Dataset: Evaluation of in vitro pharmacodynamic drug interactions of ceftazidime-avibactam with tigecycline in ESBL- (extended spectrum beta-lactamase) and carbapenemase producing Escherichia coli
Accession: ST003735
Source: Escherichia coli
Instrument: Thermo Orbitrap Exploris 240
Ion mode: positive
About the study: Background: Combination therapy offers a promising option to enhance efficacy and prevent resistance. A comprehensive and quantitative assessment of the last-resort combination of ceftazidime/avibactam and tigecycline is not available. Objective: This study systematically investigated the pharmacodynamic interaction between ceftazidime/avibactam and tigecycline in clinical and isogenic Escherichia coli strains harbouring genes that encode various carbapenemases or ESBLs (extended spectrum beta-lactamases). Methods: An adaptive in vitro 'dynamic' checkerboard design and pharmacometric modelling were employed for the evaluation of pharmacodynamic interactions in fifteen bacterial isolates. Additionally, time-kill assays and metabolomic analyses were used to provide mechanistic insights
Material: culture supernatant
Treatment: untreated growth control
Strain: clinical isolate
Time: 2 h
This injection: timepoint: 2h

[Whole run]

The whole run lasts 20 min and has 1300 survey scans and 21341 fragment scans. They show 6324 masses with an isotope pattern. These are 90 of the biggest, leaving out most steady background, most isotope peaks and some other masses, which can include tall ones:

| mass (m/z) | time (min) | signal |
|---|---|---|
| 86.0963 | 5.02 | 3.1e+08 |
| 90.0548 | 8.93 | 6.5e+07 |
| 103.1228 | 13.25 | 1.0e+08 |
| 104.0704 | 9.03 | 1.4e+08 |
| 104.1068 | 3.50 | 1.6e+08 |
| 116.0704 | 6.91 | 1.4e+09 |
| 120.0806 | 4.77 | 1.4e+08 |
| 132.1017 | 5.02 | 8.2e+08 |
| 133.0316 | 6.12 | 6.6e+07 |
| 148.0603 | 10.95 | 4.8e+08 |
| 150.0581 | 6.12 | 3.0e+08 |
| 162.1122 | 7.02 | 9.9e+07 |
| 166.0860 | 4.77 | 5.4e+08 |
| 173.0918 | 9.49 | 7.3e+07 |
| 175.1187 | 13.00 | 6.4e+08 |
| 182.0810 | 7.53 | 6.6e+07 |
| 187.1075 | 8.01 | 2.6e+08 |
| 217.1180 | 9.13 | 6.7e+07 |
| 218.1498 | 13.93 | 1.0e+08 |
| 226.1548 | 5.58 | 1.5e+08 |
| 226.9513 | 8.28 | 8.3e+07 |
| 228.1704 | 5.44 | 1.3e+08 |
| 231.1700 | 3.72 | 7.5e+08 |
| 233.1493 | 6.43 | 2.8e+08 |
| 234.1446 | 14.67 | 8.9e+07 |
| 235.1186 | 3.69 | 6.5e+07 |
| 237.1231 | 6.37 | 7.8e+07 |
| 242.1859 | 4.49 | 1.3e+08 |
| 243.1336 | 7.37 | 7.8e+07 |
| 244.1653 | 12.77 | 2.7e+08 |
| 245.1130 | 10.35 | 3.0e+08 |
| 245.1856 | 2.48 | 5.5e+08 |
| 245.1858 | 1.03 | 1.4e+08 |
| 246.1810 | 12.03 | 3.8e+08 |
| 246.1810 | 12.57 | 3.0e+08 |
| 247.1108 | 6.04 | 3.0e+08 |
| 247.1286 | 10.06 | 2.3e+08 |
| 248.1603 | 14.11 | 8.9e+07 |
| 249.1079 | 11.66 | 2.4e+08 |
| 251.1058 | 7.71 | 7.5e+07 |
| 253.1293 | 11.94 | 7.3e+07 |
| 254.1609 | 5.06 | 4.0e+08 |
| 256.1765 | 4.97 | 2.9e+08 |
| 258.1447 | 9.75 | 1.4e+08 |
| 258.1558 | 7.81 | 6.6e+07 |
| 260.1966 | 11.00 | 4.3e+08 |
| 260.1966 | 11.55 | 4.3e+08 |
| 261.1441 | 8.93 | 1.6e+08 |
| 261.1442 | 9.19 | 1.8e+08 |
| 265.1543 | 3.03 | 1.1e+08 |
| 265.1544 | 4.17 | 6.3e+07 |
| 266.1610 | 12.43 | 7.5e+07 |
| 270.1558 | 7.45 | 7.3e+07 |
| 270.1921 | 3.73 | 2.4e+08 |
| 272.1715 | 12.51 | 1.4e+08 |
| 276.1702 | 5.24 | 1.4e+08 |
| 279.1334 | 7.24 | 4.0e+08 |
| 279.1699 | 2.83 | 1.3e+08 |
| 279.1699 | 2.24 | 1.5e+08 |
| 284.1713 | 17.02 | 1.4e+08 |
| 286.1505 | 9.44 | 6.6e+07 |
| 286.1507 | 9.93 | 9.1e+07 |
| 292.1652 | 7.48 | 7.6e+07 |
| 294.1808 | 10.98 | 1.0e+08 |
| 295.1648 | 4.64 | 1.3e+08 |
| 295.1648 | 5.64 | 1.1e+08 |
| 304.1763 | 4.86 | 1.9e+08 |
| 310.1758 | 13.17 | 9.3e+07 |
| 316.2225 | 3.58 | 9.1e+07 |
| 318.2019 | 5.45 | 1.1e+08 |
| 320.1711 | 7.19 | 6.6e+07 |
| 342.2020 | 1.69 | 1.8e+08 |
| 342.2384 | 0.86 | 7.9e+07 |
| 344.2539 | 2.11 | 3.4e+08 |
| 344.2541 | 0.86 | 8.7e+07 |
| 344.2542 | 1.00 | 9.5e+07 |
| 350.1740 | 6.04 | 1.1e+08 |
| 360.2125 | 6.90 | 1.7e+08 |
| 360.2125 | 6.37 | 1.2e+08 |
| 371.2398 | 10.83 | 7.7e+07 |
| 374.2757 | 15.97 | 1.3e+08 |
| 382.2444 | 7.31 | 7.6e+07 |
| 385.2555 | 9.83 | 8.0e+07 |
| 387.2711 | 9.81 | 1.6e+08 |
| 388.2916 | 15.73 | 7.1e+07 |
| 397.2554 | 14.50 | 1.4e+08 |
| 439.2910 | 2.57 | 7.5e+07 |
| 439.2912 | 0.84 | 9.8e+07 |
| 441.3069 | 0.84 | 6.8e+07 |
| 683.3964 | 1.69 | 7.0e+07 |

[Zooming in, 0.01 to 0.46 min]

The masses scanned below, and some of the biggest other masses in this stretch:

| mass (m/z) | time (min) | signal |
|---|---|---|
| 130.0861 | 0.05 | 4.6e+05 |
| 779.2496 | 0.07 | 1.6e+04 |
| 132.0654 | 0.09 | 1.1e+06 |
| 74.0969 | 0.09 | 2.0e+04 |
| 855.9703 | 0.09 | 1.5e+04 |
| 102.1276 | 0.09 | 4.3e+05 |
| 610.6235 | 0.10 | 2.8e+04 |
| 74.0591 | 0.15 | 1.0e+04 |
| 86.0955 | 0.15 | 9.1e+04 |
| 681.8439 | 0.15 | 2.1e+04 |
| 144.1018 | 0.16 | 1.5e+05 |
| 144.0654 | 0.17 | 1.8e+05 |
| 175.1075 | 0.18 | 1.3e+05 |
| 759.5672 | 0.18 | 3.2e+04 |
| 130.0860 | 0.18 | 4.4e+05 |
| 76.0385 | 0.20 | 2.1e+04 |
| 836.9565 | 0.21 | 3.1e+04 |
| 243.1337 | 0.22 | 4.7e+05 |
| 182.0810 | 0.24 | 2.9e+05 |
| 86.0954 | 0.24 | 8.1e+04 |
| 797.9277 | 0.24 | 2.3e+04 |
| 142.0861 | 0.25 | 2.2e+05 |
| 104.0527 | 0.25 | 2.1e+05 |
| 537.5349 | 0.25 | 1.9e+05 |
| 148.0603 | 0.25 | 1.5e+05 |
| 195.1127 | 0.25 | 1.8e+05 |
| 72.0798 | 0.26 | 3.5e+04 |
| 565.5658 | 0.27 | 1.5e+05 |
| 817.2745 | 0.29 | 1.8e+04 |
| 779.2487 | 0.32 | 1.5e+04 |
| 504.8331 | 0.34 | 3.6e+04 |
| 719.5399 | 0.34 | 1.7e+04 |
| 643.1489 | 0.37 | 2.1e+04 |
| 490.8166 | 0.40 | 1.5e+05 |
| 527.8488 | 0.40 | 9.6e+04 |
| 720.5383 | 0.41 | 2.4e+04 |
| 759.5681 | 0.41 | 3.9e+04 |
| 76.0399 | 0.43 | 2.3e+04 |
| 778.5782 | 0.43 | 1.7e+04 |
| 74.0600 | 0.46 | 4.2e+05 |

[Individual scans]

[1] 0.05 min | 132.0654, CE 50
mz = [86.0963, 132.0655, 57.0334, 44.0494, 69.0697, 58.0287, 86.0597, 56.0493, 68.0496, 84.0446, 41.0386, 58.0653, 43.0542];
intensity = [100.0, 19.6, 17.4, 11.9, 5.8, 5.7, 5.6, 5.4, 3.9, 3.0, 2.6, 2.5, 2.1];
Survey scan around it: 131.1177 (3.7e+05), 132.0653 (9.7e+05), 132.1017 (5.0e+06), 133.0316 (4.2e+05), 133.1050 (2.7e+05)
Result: Composition C5H10NO3+; not identified further. Some main peaks are unassigned, so the spectrum may be mixed. The spectrum may be mixed.

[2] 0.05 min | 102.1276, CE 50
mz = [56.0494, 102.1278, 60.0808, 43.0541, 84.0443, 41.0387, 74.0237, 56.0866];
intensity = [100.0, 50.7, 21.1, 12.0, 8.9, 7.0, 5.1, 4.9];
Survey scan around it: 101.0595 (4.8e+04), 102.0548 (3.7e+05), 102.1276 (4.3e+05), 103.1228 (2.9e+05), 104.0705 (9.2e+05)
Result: Composition C6H16N+; not identified further.

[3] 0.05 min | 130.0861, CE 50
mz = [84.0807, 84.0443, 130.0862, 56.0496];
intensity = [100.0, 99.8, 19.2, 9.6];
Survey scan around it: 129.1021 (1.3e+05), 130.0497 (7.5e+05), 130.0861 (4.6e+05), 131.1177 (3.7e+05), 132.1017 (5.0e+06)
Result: Tentatively Pipecolic acid, O=C(O)C1CCCCN1 (C6H11NO2, [M+H]+). Confidence 0.70. Likely class: Carboxylic acids and derivatives. The spectrum may be mixed.
Ranked candidates for C6H11NO2 [M+H]+: Pipecolic acid, O=C(O)C1CCCCN1 (0.70); not listed (0.30)
Peak assignments: 56.0496 C3H6N+ (C3H6O2 lost); 84.0443 C4H6NO+ (C2H6O lost); 84.0807 C5H10N+ (CH2O2 lost); 130.0862 C6H12NO2+ precursor

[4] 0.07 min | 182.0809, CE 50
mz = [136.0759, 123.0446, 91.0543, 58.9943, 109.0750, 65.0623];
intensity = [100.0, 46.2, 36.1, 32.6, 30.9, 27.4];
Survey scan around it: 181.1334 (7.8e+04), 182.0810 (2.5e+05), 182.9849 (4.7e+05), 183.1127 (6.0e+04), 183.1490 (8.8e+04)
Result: [M+H]+ of C9H11NO3, probably Tyrosine, NC(Cc1ccc(O)cc1)C(=O)O. Confidence 0.87.
Ranked candidates for C9H11NO3 [M+H]+: Tyrosine, NC(Cc1ccc(O)cc1)C(=O)O (0.87); not listed (0.13)
Peak assignments: 91.0543 C7H7+ benzyl/tropylium; 123.0446 C7H7O2+ (C2H5NO lost); 136.0759 C8H10NO+ tyrosine immonium

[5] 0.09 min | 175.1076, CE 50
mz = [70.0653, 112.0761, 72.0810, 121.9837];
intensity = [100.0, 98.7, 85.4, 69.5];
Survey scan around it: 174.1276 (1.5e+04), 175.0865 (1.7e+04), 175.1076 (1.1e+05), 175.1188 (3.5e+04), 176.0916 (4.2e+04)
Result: Composition C7H15N2O3+; not identified further. Confidence 1.00.
Peak assignments: 70.0653 C4H8N+; 72.0810 C4H10N+; 112.0761 C6H10NO+ (CH5NO2 lost)

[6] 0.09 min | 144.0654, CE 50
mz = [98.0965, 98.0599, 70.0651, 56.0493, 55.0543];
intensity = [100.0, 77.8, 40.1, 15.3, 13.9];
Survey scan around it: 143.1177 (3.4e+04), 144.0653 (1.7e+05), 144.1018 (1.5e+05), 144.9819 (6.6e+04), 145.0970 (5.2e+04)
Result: C6H10NO3+; most likely C6H9NO3 as [M+H]+. No structure assigned. Confidence 0.85.
Ranked candidates: O=C1CCCC(C(=O)O)N1 as [M+H]+ (0.13); Aminoadipate, NC(CCCC(=O)O)C(=O)O as [M+H-H2O]+ (0.06); not listed (0.81)
Peak assignments: 55.0543 C4H7+ (C2H3NO3 lost); 56.0493 C3H6N+ (C3H4O3 lost); 70.0651 C4H8N+ (C2H2O3 lost); 98.0599 C5H8NO+ (CH2O2 lost)

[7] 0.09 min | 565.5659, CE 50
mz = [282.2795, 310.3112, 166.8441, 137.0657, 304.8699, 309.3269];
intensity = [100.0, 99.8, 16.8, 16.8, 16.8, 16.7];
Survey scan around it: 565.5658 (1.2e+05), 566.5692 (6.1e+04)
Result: Tentative composition C36H73N2O2+.

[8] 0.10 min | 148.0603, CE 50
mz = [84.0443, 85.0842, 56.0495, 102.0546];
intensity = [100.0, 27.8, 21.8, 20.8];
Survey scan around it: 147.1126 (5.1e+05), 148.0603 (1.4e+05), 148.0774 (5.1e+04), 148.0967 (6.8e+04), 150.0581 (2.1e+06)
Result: Tentatively glutamic acid, NC(CCC(=O)O)C(=O)O or a related isomer (C5H9NO4, [M+H]+). Confidence 0.54. Likely class: Carboxylic acids and derivatives. The spectrum may be mixed.
Ranked candidates for C5H9NO4 [M+H]+: glutamic acid, NC(CCC(=O)O)C(=O)O (0.43); not listed (0.57)
Peak assignments: 56.0495 C3H6N+ (C2H4O4 lost); 84.0443 C4H6NO+ (CH2O2 + H2O lost); 102.0546 C4H8NO2+ (CH2O2 lost)

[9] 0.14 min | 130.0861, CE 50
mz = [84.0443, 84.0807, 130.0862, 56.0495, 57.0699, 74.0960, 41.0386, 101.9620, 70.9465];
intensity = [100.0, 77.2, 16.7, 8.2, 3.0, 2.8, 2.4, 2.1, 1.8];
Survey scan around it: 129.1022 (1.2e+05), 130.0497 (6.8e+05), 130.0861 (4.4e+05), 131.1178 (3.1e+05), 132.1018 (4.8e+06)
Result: [M+H]+ of C6H11NO2. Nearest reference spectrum Pipecolic acid, O=C(O)C1CCCCN1; the fit is partial, so an isomer is as likely.
Peak assignments: 56.0495 C3H6N+ (C3H6O2 lost); 57.0699 C4H9+ (C2H3NO2 lost); 74.0960 C4H12N+ (C2O2 lost); 84.0443 C4H6NO+ (C2H6O lost); 84.0807 C5H10N+ (CH2O2 lost); 130.0862 C6H12NO2+ precursor

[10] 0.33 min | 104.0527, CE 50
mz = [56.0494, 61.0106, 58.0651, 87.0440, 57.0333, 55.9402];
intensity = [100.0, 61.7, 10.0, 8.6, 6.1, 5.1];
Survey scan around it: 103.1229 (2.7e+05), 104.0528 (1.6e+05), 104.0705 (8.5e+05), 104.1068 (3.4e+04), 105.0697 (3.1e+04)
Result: Composition C4H10NS+; not identified further. Possibly formed in the source. Confidence 1.00.
Peak assignments: 56.0494 C3H6N+ (CH4S lost); 58.0651 C3H8N+ (CH2S lost); 61.0106 C2H5S+ (C2H5N lost)

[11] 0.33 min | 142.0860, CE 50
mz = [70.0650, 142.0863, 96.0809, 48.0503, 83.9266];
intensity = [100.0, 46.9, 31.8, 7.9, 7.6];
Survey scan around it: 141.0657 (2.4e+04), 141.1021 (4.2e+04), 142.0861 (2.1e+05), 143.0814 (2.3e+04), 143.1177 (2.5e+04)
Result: Composition C7H12NO2+; not identified further. Confidence 1.00.
Peak assignments: 70.0650 C4H8N+ (C3H4O2 lost); 96.0809 C6H10N+ (CH2O2 lost); 142.0863 C7H12NO2+ precursor

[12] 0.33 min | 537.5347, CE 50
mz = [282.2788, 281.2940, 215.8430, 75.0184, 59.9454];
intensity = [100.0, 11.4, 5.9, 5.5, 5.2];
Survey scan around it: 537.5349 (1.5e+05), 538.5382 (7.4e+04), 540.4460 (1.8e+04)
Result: Composition C34H69N2O2+; not identified further. Confidence 0.99. Likely class: Fatty Acyls.
Peak assignments: 281.2940 C18H37N2+; 282.2788 C18H36NO+

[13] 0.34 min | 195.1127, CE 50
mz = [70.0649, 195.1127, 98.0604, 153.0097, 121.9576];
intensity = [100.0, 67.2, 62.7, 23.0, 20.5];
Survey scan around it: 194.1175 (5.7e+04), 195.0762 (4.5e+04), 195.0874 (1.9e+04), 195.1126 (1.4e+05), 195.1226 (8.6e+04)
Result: Composition C10H15N2O2+; not identified further. Confidence 0.99.
Peak assignments: 70.0649 C4H8N+; 98.0604 C5H8NO+ (C5H7NO lost); 195.1127 C10H15N2O2+ precursor

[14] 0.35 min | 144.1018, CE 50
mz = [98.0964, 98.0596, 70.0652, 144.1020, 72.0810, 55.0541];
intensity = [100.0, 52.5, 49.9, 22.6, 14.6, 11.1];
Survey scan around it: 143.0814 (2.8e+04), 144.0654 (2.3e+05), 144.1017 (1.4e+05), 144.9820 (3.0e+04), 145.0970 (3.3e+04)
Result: Composition C7H14NO2+; not identified further. Confidence 1.00.
Peak assignments: 55.0541 C4H7+ (C3H7NO2 lost); 70.0652 C4H8N+ (C3H6O2 lost); 72.0810 C4H10N+ (C3H4O2 lost); 98.0596 C5H8NO+ (C2H6O lost); 98.0964 C6H12N+ (CH2O2 lost); 144.1020 C7H14NO2+ precursor

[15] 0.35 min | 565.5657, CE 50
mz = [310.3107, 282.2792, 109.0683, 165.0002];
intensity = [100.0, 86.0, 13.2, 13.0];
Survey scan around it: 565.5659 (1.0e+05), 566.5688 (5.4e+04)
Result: Composition C36H73N2O2+; not identified further. Confidence 0.97.
Ranked candidates for C36H72N2O2 [M+H]+: N-[2-(hexadecanoylamino)ethyl]octadecanamide, CCCCCCCCCCCCCCCCCC(=O)NCCNC(=O)CCCCCCCCCCCCCCC (0.11); not listed (0.89)
Peak assignments: 282.2792 C18H36NO+; 310.3107 C20H40NO+

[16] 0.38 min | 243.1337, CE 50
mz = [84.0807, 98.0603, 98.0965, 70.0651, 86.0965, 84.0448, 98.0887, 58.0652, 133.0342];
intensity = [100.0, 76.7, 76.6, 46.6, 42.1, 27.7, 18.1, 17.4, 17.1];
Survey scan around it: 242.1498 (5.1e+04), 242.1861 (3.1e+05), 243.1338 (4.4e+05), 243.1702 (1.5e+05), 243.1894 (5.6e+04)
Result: Composition C11H19N2O4+; not identified further. Confidence 0.99.
Peak assignments: 58.0652 C3H8N+; 70.0651 C4H8N+; 84.0448 C4H6NO+; 84.0807 C5H10N+; 86.0965 C5H12N+; 98.0603 C5H8NO+; 98.0965 C6H12N+

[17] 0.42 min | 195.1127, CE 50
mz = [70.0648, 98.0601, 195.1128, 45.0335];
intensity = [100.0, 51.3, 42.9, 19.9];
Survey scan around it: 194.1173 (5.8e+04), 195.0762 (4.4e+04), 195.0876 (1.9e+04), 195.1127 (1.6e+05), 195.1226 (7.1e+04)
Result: Composition C10H15N2O2+; not identified further. Confidence 0.99.
Peak assignments: 45.0335 C2H5O+; 70.0648 C4H8N+; 98.0601 C5H8NO+ (C5H7NO lost); 195.1128 C10H15N2O2+ precursor

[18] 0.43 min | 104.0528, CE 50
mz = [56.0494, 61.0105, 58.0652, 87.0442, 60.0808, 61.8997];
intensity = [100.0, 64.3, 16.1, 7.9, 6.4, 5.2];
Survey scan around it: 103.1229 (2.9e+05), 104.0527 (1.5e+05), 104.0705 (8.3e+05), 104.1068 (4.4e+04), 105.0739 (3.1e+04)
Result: Composition C4H10NS+; not identified further. Possibly formed in the source. Confidence 1.00.
Peak assignments: 56.0494 C3H6N+ (CH4S lost); 58.0652 C3H8N+ (CH2S lost); 60.0808 C3H10N+ (CS lost); 61.0105 C2H5S+ (C2H5N lost)

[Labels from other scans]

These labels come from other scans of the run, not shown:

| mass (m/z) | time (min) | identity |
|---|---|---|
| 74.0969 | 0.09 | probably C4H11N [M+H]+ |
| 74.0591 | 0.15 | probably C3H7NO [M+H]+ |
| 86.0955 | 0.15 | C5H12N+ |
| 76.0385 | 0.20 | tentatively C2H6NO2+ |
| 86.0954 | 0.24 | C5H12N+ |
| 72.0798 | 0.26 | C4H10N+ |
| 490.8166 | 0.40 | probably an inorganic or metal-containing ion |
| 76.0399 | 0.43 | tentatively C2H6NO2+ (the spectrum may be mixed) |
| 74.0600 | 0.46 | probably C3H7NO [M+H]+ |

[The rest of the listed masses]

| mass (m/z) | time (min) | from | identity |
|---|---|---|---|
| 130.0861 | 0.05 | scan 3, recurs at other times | tentatively Pipecolic acid, C6H11NO2 [M+H]+ (the spectrum may be mixed) (perhaps background, or a peak's tail) |
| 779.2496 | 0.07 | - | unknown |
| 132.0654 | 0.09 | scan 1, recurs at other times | probably C5H10NO3+ (the spectrum may be mixed) (perhaps background, or a peak's tail) |
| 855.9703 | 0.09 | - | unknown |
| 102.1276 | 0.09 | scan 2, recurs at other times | probably C6H16N+ (perhaps background, or a peak's tail) |
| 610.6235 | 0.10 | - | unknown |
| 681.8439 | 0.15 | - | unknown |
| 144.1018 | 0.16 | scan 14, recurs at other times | C7H14NO2+ (perhaps background, or a peak's tail) |
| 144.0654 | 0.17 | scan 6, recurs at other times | probably C6H9NO3 [M+H]+ (perhaps background, or a peak's tail) |
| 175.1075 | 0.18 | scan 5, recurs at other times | C7H15N2O3+ (perhaps background, or a peak's tail) |
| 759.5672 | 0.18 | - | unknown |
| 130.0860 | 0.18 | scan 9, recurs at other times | tentatively Pipecolic acid or an isomer, C6H11NO2 [M+H]+ (perhaps background, or a peak's tail) |
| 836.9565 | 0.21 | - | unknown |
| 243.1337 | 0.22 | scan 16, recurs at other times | C11H19N2O4+ (perhaps background, or a peak's tail) |
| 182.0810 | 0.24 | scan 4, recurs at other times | likely Tyrosine, C9H11NO3 [M+H]+ (perhaps background, or a peak's tail) |
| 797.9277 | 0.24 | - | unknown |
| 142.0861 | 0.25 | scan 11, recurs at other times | C7H12NO2+ (perhaps background, or a peak's tail) |
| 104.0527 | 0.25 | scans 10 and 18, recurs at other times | C4H10NS+ (perhaps background, or a peak's tail) |
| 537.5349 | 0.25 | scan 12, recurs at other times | C34H69N2O2+ (perhaps background, or a peak's tail) |
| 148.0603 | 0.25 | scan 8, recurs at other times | tentatively glutamic acid or an isomer, C5H9NO4 [M+H]+ (the spectrum may be mixed) (perhaps background, or a peak's tail) |
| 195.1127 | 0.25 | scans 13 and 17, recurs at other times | C10H15N2O2+ (perhaps background, or a peak's tail) |
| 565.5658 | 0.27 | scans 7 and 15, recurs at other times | tentatively C36H73N2O2+ (perhaps background, or a peak's tail) |
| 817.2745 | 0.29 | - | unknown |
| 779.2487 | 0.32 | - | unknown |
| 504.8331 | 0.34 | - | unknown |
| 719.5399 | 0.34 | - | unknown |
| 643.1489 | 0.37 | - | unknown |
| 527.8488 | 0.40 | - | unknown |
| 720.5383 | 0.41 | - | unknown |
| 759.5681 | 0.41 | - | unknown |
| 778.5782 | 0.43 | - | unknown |